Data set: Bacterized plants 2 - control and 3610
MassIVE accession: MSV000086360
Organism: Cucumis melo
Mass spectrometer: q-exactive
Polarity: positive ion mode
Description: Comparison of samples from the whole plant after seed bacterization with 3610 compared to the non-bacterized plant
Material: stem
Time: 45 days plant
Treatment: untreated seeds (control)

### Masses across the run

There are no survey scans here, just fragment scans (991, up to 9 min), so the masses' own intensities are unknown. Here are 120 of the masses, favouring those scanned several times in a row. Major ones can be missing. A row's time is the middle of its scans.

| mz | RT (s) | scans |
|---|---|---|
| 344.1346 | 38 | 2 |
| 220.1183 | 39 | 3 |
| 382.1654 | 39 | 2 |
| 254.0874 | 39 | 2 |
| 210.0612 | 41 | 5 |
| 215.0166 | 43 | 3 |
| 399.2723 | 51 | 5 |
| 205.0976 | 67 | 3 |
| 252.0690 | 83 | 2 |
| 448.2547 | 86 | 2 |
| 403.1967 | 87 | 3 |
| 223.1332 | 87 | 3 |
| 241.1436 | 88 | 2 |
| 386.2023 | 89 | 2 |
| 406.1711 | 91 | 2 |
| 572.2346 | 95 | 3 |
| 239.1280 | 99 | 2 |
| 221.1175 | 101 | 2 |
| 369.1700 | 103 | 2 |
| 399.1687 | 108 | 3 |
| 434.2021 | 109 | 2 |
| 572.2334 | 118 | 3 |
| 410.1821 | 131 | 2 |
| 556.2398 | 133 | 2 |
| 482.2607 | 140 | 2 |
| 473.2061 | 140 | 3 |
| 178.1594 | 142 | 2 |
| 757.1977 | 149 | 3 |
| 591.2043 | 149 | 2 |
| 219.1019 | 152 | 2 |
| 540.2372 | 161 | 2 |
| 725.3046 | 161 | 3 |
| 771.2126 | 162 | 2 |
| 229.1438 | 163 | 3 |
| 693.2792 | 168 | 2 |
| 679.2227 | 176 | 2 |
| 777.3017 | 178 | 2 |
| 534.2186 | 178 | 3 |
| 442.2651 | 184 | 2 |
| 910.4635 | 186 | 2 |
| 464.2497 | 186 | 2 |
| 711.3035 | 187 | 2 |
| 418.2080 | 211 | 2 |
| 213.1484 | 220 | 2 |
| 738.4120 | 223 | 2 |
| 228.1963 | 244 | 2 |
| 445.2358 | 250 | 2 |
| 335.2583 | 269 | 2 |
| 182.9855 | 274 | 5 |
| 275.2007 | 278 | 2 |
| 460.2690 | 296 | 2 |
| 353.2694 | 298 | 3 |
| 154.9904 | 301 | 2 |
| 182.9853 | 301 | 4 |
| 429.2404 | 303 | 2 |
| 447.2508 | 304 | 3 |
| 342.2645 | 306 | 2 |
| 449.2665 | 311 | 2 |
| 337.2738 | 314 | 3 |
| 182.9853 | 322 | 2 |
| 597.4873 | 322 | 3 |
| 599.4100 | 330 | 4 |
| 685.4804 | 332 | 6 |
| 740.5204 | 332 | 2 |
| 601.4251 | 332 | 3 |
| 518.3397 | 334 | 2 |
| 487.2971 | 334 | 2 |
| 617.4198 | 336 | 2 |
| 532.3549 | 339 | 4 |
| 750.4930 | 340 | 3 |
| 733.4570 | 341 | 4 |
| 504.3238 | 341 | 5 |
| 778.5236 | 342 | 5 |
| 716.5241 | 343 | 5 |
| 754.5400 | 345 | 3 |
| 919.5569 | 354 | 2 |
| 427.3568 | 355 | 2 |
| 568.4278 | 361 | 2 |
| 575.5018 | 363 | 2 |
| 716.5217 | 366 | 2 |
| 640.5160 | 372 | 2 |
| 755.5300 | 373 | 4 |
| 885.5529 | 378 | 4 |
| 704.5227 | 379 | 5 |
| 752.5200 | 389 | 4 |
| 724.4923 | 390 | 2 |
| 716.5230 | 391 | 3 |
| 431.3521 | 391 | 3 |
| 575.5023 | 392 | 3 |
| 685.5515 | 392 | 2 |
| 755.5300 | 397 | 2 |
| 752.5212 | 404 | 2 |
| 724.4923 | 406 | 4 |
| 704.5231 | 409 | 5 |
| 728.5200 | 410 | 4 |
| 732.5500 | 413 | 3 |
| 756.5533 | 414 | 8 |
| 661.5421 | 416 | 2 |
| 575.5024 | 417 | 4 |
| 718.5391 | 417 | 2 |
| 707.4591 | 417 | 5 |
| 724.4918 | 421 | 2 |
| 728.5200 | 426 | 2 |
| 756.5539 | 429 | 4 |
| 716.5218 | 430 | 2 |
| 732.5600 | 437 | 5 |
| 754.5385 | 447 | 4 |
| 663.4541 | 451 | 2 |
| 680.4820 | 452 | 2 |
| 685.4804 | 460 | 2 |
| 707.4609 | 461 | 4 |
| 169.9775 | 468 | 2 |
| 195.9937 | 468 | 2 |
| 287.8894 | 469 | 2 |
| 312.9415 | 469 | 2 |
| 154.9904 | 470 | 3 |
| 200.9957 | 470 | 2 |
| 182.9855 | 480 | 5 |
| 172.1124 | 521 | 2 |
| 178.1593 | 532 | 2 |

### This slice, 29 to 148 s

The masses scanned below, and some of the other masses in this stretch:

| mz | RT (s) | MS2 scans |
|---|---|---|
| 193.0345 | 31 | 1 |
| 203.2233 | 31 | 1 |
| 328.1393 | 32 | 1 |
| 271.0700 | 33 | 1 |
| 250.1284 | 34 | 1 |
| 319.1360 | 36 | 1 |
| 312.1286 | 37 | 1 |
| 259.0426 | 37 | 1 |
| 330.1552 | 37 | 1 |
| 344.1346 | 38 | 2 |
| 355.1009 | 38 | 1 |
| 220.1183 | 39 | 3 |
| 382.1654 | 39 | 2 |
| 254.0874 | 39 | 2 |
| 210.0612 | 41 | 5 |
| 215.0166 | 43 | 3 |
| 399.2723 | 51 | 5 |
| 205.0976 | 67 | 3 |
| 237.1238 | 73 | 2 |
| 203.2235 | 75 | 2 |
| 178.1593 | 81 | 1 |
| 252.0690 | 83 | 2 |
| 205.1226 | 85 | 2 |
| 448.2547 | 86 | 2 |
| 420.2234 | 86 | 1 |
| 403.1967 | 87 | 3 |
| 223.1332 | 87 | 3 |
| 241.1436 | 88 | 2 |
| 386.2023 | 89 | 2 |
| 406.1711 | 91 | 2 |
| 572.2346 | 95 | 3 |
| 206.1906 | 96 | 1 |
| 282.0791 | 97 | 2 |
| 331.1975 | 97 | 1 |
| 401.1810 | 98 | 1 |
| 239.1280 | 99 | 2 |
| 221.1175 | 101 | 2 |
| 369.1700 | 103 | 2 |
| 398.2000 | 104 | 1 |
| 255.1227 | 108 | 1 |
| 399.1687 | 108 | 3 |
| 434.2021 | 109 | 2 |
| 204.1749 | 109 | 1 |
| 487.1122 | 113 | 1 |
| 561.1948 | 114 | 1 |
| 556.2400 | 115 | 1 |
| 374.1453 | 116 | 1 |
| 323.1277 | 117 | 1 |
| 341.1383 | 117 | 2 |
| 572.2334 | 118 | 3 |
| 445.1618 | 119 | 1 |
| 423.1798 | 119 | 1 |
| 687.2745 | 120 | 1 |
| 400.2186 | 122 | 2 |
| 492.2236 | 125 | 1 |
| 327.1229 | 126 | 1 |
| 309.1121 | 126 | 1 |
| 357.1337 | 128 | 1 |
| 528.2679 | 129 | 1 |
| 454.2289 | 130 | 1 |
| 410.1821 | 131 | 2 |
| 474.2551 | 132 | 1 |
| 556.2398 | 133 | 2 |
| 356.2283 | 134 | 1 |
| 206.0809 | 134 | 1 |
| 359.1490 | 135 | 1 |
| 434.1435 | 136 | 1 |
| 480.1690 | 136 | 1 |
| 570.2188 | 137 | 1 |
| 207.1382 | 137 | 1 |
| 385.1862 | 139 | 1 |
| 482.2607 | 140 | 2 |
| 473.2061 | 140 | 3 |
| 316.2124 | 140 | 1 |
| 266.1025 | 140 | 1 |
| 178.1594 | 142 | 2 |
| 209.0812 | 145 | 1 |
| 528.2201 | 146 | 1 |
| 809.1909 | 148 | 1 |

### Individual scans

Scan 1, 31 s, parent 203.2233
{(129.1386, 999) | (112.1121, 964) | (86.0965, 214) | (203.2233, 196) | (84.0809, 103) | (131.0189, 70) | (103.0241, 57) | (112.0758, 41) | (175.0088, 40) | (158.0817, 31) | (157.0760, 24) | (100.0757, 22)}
Tentatively Spermine, NCCCNCCCCNCCCN (C10H26N4, [M+H]+). This spectrum alone may not be enough to confirm it.
Peaks: 84.0809 C5H10N+; 86.0965 C5H12N+; 129.1386 C7H17N2+ (loss of C3H10N2); 203.2233 C10H27N4+ precursor
Structure candidates for C10H26N4 [M+H]+, most likely first: Spermine, NCCCNCCCCNCCCN, p=0.54; not listed, p=0.46

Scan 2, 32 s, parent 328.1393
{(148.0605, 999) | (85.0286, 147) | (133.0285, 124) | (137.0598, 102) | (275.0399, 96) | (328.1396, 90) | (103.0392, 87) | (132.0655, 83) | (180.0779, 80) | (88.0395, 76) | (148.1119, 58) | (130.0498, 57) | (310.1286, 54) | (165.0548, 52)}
Best ion formula, uncertain: C15H22NO7+. This scan alone may not settle the call.
Peaks: 85.0286 C4H5O2+; 88.0395 C3H6NO2+; 103.0392 C4H7O3+; 130.0498 C5H8NO3+; 132.0655 C5H10NO3+; 133.0285 C8H5O2+; 137.0598 C8H9O2+; 148.0605 C5H10NO4+; 148.1119 C10H14N+; 165.0548 C9H9O3+; 310.1286 C15H20NO6+ (loss of H2O); 328.1396 C15H22NO7+ precursor

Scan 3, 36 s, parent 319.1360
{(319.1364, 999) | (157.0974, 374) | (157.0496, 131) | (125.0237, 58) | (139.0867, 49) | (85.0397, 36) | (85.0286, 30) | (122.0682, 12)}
Best ion formula, uncertain: C12H24NaO8+. Another ion of the same compound would help confirm this.

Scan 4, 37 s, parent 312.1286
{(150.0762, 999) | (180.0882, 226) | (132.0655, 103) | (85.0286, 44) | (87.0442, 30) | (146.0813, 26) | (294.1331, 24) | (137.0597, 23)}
Mass differences fit C6H10O5 to 150.0762, C6H12O6 to 132.0655. By mass alone: 150.0762 C5H12NO4+, 132.0655 C5H10NO3+. Ranked ion formulas (unconfirmed): C11H22NO9+, score 0.33. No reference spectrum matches.

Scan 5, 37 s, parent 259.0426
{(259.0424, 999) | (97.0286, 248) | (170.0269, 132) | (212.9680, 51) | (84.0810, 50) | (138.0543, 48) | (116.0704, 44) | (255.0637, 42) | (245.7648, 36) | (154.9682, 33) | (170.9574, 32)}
By mass alone: 97.0286 C5H5O2+. No confident formula. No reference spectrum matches.

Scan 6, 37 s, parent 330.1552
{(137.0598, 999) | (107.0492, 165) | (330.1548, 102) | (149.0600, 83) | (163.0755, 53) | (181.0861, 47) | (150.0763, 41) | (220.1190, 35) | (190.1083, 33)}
Ranked ion formulas (unconfirmed): C15H24NO7+, score 0.87. Under C15H24NO7+: assigned ions: 181.0861 C10H13O3+, 163.0755 C10H11O2+, 150.0763 C5H12NO4+, 149.0600 C9H9O2+, 137.0598 C8H9O2+, 107.0492 C7H7O+. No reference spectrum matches.

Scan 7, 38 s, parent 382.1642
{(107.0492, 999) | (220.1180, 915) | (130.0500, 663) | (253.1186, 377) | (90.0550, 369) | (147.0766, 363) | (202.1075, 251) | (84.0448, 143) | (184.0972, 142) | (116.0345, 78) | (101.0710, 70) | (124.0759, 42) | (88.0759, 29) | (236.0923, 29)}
Best ion formula, uncertain: C17H24N3O7+.
Peaks: 84.0448 C4H6NO+; 90.0550 C3H8NO2+; 101.0710 C4H9N2O+; 107.0492 C7H7O+; 116.0345 C4H6NO3+; 124.0759 C7H10NO+; 130.0500 C5H8NO3+; 147.0766 C5H11N2O3+; 184.0972 C9H14NO3+; 202.1075 C9H16NO4+; 220.1180 C9H18NO5+; 253.1186 C12H17N2O4+

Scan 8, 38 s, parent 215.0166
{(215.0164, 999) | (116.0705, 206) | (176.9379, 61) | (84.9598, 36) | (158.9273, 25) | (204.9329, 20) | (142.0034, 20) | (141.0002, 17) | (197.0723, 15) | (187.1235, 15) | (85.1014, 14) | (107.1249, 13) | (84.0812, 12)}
The ion is C6H8NaO7+. Another ion of the same compound would help confirm this.

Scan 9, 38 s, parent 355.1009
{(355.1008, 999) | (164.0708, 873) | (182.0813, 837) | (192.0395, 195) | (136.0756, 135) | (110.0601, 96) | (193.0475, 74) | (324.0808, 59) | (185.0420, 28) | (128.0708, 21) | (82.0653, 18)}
Ion C14H20NaO9+, likely [M+Na]+ of C14H20O9; structure open. Some main peaks are unassigned, so the spectrum may be mixed.

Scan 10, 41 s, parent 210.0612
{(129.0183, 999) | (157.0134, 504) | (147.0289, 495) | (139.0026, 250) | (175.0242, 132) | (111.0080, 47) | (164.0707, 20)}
[M+NH4]+ of Citric acid (C6H8O7); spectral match. O=C(O)CC(O)(CC(=O)O)C(=O)O. Belongs to Organic acids and derivatives / Carboxylic acids and derivatives.
Peaks: 111.0080 C5H3O3+; 129.0183 C5H5O4+; 147.0289 C5H7O5+ (loss of CH5NO2); 157.0134 C6H5O5+ (loss of 2 H2O + NH3); 175.0242 C6H7O6+ (loss of H2O + NH3)

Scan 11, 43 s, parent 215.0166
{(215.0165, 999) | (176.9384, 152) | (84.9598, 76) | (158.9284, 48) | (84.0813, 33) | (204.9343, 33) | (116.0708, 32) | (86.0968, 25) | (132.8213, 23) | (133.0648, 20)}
Elutes with scan 10, and together they fit one molecule, C6H8O7, as [M+NH4]+ there and [M+Na]+ here. Going by this scan only: No confident formula. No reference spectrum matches.

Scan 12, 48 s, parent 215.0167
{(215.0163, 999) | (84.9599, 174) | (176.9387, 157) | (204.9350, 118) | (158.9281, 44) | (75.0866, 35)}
Elutes with scan 10, and together they fit one molecule, C6H8O7, as [M+NH4]+ there and [M+Na]+ here. That would make the ion C6H8NaO7+.

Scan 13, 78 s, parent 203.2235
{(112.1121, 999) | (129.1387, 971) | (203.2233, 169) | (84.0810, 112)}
Best structure, with high confidence: Spermine, NCCCNCCCCNCCCN (C10H26N4, [M+H]+). Class: Organonitrogen compounds.
Peaks: 84.0810 C5H10N+; 129.1387 C7H17N2+ (*CCCCNCCCN); 203.2233 C10H27N4+ precursor
Structure candidates for C10H26N4 [M+H]+, most likely first: Spermine, NCCCNCCCCNCCCN, p=0.92; not listed, p=0.08

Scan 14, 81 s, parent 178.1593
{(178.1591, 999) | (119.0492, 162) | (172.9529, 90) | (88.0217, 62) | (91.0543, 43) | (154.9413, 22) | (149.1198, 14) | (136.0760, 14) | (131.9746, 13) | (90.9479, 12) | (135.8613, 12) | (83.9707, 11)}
By mass alone: 91.0543 C7H7+. Possible markers: 91.0543 (benzyl or tropylium). No confident formula. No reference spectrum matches.

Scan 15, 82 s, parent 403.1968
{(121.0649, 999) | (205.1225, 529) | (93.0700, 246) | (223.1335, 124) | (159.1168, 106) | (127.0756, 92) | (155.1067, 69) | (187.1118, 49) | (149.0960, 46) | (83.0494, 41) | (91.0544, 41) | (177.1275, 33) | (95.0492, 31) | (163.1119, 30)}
Ion C19H31O9+, likely [M+H]+ of C19H30O9; structure open.
Peaks: 83.0494 C5H7O+; 91.0544 C7H7+; 93.0700 C7H9+; 121.0649 C8H9O+; 127.0756 C7H11O2+; 149.0960 C10H13O+; 155.1067 C9H15O2+; 159.1168 C12H15+; 187.1118 C13H15O+; 205.1225 C13H17O2+; 223.1335 C13H19O3+

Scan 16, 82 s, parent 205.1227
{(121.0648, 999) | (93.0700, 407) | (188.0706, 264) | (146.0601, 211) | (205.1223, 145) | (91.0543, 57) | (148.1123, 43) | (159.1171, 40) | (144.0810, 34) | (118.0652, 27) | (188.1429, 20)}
The ion is C13H17O2+. This scan alone may not settle the call.
Peaks: 91.0543 C7H7+; 93.0700 C7H9+; 121.0648 C8H9O+ (loss of C5H8O); 159.1171 C12H15+ (loss of CH2O2); 205.1223 C13H17O2+ precursor

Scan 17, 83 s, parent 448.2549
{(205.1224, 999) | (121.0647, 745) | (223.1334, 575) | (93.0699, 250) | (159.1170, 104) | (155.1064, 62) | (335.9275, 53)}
Best ion formula, uncertain: C21H38NO9+.
Peaks: 93.0699 C7H9+; 121.0647 C8H9O+; 155.1064 C9H15O2+; 159.1170 C12H15+; 205.1224 C13H17O2+; 223.1334 C13H19O3+

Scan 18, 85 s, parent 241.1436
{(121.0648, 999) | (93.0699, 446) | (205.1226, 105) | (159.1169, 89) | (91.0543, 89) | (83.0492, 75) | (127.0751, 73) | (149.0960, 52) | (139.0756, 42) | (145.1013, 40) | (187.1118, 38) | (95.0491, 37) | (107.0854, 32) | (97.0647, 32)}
Ion C13H21O4+, likely [M+H]+ of C13H20O4; structure open.
Peaks: 83.0492 C5H7O+; 91.0543 C7H7+; 93.0699 C7H9+; 121.0648 C8H9O+; 127.0751 C7H11O2+; 139.0756 C8H11O2+; 145.1013 C11H13+; 149.0960 C10H13O+ (loss of C3H8O3); 159.1169 C12H15+; 205.1226 C13H17O2+ (loss of 2 H2O)

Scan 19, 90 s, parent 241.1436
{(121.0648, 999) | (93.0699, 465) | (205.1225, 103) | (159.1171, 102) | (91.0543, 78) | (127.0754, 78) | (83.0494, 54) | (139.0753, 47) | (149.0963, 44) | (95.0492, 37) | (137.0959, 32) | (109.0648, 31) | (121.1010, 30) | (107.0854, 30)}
Ion C13H21O4+, likely [M+H]+ of C13H20O4; structure open.
Peaks: 83.0494 C5H7O+; 91.0543 C7H7+; 93.0699 C7H9+; 121.0648 C8H9O+; 127.0754 C7H11O2+; 139.0753 C8H11O2+; 149.0963 C10H13O+ (loss of C3H8O3); 159.1171 C12H15+; 205.1225 C13H17O2+ (loss of 2 H2O)

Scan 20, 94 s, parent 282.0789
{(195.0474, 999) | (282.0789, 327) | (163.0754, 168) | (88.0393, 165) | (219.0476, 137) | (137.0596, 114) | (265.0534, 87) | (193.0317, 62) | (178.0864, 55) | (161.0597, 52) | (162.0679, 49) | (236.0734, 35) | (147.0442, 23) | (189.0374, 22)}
Best ion formula, uncertain: C13H16NO4S+.
Peaks: 88.0393 C3H6NO2+; 137.0596 C8H9O2+; 161.0597 C10H9O2+; 163.0754 C10H11O2+; 178.0864 C10H12NO2+; 193.0317 C10H9O2S+ (loss of C3H7NO2); 195.0474 C10H11O2S+ (loss of C3H5NO2); 219.0476 C12H11O2S+ (loss of CH5NO2); 265.0534 C13H13O4S+ (loss of NH3); 282.0789 C13H16NO4S+ precursor

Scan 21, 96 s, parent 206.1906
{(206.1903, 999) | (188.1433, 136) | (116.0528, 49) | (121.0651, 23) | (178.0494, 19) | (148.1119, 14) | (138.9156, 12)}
Best ion formula, uncertain: C14H24N+.

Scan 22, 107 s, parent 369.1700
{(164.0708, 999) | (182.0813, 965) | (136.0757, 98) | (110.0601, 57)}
By mass alone: 136.0757 C8H10NO+, 110.0601 C6H8NO+. Ranked ion formulas (unconfirmed): C14H29N2O7S+, score 0.19. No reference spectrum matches.

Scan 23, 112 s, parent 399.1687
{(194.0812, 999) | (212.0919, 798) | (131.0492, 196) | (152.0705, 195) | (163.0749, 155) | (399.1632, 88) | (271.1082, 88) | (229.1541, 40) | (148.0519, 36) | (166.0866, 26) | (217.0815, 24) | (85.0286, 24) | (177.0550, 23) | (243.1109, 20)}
Ranked ion formulas (unconfirmed): C18H28N2O6P+, score 0.66. The first would be C18H27N2O6P as [M+H]+. Under C18H28N2O6P+: assigned product ions: 271.1082 C15H15N2O3+, 229.1541 C11H21N2O3+, 194.0812 C10H12NO3+, 163.0749 C10H11O2+, 152.0705 C8H10NO2+, 131.0492 C9H7O+. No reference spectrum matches.

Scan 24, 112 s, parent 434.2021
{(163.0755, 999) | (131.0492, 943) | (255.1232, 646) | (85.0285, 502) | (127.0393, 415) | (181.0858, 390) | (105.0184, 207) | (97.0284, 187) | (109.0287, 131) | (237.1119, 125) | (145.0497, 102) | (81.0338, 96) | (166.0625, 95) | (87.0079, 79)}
[M+NH4]+ of C19H28O10; a weak lead is COc1cc(C=CCO)ccc1OC(CO)COC1OC(CO)C(O)C(O)C1O or something close to it.
Peaks: 81.0338 C5H5O+; 85.0285 C4H5O2+; 87.0079 C3H3O3+; 97.0284 C5H5O2+; 105.0184 C3H5O4+; 109.0287 C6H5O2+; 127.0393 C6H7O3+; 131.0492 C9H7O+; 145.0497 C6H9O4+; 163.0755 C10H11O2+; 181.0858 C10H13O3+; 237.1119 C13H17O4+; 255.1232 C13H19O5+
Structure candidates for C19H28O10 [M+NH4]+, most likely first: COc1cc(C=CCO)ccc1OC(CO)COC1OC(CO)C(O)C(O)C1O, p=0.28; COc1cc(C=CCOC(CO)COC2OC(CO)C(O)C(O)C2O)ccc1O, p=0.13; not listed, p=0.59

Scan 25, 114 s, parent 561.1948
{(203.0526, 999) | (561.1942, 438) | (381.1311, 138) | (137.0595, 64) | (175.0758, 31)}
Likely Tanegoside (Not validated), COc1cc(C2OCC(C(OC3OC(CO)C(O)C(O)C3O)c3ccc(O)c(OC)c3)C2CO)ccc1O or a close isomer (C26H34O12, [M+Na]+). Class: Lignan glycosides.
Peaks: 137.0595 C8H9O2+; 203.0526 C6H12NaO6+; 381.1311 C20H22NaO6+; 561.1942 C26H34NaO12+ precursor
Structure candidates for C26H34O12 [M+Na]+, most likely first: Tanegoside (Not validated), COc1cc(C2OCC(C(OC3OC(CO)C(O)C(O)C3O)c3ccc(O)c(OC)c3)C2CO)ccc1O, p=0.18; not listed, p=0.82

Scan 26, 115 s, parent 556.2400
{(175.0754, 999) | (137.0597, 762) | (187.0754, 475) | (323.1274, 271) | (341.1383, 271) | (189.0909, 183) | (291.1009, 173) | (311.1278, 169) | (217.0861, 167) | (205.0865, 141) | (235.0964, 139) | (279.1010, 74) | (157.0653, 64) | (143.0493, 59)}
Elutes with scan 25, and together they fit one molecule, C26H34O12, as [M+Na]+ there and [M+NH4]+ here. From this scan alone: C26H34O12, [M+NH4]+, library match (level 2). SMILES COc1cc(C(O)C2COC(c3ccc(OC4OC(CO)C(O)C(O)C4O)c(OC)c3)C2CO)ccc1O Isomers are not excluded. Class: Lignans, neolignans and related compounds > Lignan glycosides.
Peaks: 137.0597 C8H9O2+; 157.0653 C11H9O+; 175.0754 C11H11O2+; 187.0754 C12H11O2+; 189.0909 C12H13O2+; 205.0865 C12H13O3+; 217.0861 C13H13O3+; 279.1010 C18H15O3+; 291.1009 C19H15O3+

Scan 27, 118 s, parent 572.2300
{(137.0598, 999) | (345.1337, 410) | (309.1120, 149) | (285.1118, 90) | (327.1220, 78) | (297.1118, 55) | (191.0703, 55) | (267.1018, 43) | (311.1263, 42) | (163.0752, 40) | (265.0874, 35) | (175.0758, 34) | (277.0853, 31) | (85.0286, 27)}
Ranked ion formulas (unconfirmed): C33H34NO8+, score 0.15. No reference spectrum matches.

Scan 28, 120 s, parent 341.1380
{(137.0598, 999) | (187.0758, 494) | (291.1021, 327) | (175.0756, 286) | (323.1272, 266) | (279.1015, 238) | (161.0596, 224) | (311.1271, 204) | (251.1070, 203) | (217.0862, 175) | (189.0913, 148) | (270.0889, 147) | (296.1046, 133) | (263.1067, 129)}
Tentatively pinoresinol, COc1cc(C2OCC3C(c4ccc(O)c(OC)c4)OCC23)ccc1O (C20H22O6, [M+H-H2O]+).
Peaks: 137.0598 C8H9O2+; 161.0596 C10H9O2+; 175.0756 C11H11O2+; 187.0758 C12H11O2+; 189.0913 C12H13O2+; 217.0862 C13H13O3+; 251.1070 C17H15O2+ (loss of C3H6O3); 263.1067 C18H15O2+ (loss of C2H6O3); 270.0889 C16H14O4+•; 279.1015 C18H15O3+ (loss of C2H6O2); 291.1021 C19H15O3+; 296.1046 C18H16O4+•; 311.1271 C19H19O4+ (loss of CH2O); 323.1272 C20H19O4+ (loss of H2O)
Structure candidates for C20H22O6 [M+H-H2O]+, most likely first: pinoresinol, COc1cc(C2OCC3C(c4ccc(O)c(OC)c4)OCC23)ccc1O, p=0.70; COc1cc(C2c3cc(O)c(OC)cc3CC3C(O)OCC23)ccc1O, p=0.08; COc1cc(C2c3cc(O)c(OC)cc3C(O)C3COCC23)ccc1O, p=0.07; not listed, p=0.15

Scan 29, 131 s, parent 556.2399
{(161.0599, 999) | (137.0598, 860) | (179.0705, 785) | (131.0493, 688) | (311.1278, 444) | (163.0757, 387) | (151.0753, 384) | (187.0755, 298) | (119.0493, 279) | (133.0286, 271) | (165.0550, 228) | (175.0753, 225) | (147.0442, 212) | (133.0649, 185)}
[M+NH4]+ of C26H34O12; a weak lead is COc1cc(C(OC2OC(CO)C(O)C(O)C2O)C(CO)Oc2ccc(C=CCO)cc2OC)ccc1O or something close to it.
Peaks: 119.0493 C8H7O+; 131.0493 C9H7O+; 133.0286 C8H5O2+; 133.0649 C9H9O+; 137.0598 C8H9O2+; 147.0442 C9H7O2+; 151.0753 C9H11O2+; 161.0599 C10H9O2+; 163.0757 C10H11O2+; 165.0550 C9H9O3+; 175.0753 C11H11O2+; 179.0705 C10H11O3+; 187.0755 C12H11O2+

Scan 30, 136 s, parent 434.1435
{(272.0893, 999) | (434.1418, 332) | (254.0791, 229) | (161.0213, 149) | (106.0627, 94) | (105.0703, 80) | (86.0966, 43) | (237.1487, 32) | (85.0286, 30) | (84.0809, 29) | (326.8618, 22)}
Mass differences fit C6H10O5 to 272.0893, C6H12O6 to 254.0791. By mass alone: 105.0703 C8H9+. Ranked ion formulas (unconfirmed): C14H29NO12P+, score 0.28; C19H25NNaO9+, score 0.18. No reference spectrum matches.

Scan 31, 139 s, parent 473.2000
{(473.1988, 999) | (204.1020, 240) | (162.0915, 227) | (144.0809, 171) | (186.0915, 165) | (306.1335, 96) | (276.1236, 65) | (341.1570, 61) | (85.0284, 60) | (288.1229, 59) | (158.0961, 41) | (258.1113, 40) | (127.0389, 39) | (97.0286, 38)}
Best ion formula, uncertain: C20H34NaO11+. Another ion of the same compound would help confirm this.

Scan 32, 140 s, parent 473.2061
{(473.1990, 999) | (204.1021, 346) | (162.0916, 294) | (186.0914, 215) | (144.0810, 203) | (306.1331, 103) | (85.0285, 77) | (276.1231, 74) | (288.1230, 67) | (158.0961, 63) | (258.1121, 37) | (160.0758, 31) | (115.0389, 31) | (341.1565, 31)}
By mass alone: 158.0961 C11H12N+, 144.0810 C10H10N+, 115.0389 C5H7O3+, 85.0285 C4H5O2+. No confident formula. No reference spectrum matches.

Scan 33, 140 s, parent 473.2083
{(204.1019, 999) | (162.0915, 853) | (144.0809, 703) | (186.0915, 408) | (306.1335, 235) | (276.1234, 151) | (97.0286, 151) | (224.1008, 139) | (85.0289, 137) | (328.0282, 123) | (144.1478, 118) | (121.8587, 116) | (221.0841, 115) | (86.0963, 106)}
By mass alone: 144.0809 C10H10N+, 97.0286 C5H5O2+, 86.0963 C5H12N+, 85.0289 C4H5O2+. Ranked ion formulas (unconfirmed): C28H29N2O5+, score 0.30. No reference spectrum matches.

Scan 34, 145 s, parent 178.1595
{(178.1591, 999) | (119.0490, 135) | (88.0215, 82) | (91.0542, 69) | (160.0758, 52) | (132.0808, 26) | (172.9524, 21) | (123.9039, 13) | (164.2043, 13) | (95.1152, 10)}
Best ion formula, uncertain: C12H20N+.

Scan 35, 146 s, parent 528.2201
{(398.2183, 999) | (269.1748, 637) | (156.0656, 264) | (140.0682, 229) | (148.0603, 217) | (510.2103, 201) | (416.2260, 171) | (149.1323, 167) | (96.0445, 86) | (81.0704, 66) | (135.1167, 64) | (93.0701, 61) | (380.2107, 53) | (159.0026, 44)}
Mass differences fit H2O to 510.2103. By mass alone: 156.0656 C7H10NO3+, 149.1323 C11H17+, 135.1167 C10H15+, 96.0445 C5H6NO+, 93.0701 C7H9+, 81.0704 C6H9+. No confident formula. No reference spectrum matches.

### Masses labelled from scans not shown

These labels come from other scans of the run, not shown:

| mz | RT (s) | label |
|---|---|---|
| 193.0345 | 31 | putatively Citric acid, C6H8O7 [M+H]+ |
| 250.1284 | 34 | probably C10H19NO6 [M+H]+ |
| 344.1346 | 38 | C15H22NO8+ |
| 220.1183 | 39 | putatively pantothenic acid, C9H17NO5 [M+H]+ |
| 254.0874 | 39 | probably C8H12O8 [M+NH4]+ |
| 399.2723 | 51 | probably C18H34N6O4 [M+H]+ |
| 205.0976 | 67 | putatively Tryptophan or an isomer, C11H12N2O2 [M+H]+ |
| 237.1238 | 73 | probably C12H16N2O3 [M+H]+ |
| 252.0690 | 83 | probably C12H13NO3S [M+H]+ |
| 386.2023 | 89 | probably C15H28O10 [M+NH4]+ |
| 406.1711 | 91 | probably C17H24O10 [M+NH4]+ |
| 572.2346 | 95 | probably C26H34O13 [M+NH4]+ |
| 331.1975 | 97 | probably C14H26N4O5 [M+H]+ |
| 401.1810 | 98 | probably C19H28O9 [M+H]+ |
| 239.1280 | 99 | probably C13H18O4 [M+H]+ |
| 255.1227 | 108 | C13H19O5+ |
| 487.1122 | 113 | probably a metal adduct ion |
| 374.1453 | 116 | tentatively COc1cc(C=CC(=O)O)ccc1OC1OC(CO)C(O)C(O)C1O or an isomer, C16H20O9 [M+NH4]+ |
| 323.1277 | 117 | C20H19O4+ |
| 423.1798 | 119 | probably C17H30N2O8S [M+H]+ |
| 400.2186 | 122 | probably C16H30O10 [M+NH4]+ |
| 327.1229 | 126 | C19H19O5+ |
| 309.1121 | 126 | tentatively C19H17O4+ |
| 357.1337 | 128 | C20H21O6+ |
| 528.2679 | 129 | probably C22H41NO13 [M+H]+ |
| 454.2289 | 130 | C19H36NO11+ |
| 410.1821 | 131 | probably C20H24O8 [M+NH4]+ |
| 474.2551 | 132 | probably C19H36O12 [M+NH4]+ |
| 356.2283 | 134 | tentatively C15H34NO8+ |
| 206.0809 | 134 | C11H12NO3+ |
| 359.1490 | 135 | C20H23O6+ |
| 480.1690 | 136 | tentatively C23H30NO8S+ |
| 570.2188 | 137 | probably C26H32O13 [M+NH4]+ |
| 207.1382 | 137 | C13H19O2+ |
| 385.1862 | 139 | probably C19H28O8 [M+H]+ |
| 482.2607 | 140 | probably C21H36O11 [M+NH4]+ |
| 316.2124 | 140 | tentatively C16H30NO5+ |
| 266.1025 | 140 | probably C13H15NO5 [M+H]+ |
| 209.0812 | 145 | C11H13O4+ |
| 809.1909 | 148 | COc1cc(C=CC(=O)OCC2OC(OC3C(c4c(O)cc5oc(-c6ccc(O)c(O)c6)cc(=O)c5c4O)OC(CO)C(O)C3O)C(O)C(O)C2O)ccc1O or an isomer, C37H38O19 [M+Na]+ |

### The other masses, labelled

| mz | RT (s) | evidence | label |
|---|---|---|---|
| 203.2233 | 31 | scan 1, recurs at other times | tentatively Spermine, C10H26N4 [M+H]+ (perhaps background, or a peak's tail) |
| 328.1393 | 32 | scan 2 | tentatively C15H22NO7+ |
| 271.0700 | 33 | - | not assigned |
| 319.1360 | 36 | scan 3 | tentatively C12H24NaO8+ |
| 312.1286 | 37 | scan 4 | not assigned |
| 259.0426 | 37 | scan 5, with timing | probably [M+Na]+ of the molecule that gives 254.0874 (C8H12O8) |
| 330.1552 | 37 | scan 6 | not assigned |
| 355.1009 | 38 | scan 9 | probably C14H20O9 [M+Na]+ (the spectrum may be mixed) |
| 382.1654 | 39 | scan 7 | tentatively C17H24N3O7+ |
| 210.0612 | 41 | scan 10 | putatively Citric acid, C6H8O7 [M+NH4]+ |
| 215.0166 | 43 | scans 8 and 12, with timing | probably [M+Na]+ of the molecule that gives 210.0612 (putatively Citric acid) |
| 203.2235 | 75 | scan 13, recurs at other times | Spermine, C10H26N4 [M+H]+ (perhaps background, or a peak's tail) |
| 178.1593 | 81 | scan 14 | not assigned |
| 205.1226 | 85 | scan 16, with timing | probably [M+H-2H2O]+ of the molecule that gives 241.1436 (C13H20O4) |
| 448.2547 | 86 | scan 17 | tentatively C21H38NO9+ |
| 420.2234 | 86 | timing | probably [M+NH4]+ of the molecule that gives 403.1967 (C19H30O9) |
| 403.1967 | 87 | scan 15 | probably C19H30O9 [M+H]+ |
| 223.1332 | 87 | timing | probably [M+H-H2O]+ of the molecule that gives 241.1436 (C13H20O4) |
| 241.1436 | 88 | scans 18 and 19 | probably C13H20O4 [M+H]+ |
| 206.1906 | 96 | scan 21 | tentatively C14H24N+ |
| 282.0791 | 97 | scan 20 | tentatively C13H16NO4S+ |
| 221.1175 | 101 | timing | probably [M+H-H2O]+ of the molecule that gives 239.1280 (C13H18O4) |
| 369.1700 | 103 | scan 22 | not assigned |
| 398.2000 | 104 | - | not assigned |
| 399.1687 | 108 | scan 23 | not assigned |
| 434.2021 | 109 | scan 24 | tentatively COc1cc(C=CCO)ccc1OC(CO)COC1OC(CO)C(O)C(O)C1O or an isomer, C19H28O10 [M+NH4]+ |
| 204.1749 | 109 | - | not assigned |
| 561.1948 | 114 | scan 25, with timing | likely Tanegoside (Not validated) or an isomer, C26H34O12 [M+Na]+, though it may just be [M+Na]+ of the molecule that gives 556.2400 (C26H34O12) |
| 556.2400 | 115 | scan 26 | putatively COc1cc(C(O)C2COC(c3ccc(OC4OC(CO)C(O)C(O)C4O)c(OC)c3)C2CO)ccc1O or an isomer, C26H34O12 [M+NH4]+ |
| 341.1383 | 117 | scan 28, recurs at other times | tentatively pinoresinol, C20H22O6 [M+H-H2O]+ (perhaps background, or a peak's tail) |
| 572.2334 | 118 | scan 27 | not assigned |
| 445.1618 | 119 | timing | probably [M+Na]+ of the molecule that gives 423.1798 (C17H30N2O8S) |
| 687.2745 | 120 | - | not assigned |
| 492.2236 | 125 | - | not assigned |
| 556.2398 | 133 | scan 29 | tentatively COc1cc(C(OC2OC(CO)C(O)C(O)C2O)C(CO)Oc2ccc(C=CCO)cc2OC)ccc1O or an isomer, C26H34O12 [M+NH4]+ |
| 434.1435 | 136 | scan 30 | not assigned |
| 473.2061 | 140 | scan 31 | tentatively C20H34NaO11+ |
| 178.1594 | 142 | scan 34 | tentatively C12H20N+ |
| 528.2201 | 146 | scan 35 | not assigned |

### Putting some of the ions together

- At 39 s, 2 masses probably come from one molecule, C8H12O8: 254.0874 [M+NH4]+ and 259.0426 [M+Na]+.
- At 41 s, 2 masses probably come from one molecule, putatively Citric acid (C6H8O7): 210.0612 [M+NH4]+ and 215.0166 [M+Na]+.
- At 87 s, 2 masses probably come from one molecule, C19H30O9: 403.1967 [M+H]+ and 420.2234 [M+NH4]+.
- At 88 s, 3 masses probably come from one molecule, C13H20O4: 241.1436 [M+H]+, 223.1332 [M+H-H2O]+ and 205.1226 [M+H-2H2O]+.
- At 99 s, 2 masses probably come from one molecule, C13H18O4: 239.1280 [M+H]+ and 221.1175 [M+H-H2O]+.
- At 119 s, 2 masses probably come from one molecule, C17H30N2O8S: 423.1798 [M+H]+ and 445.1618 [M+Na]+.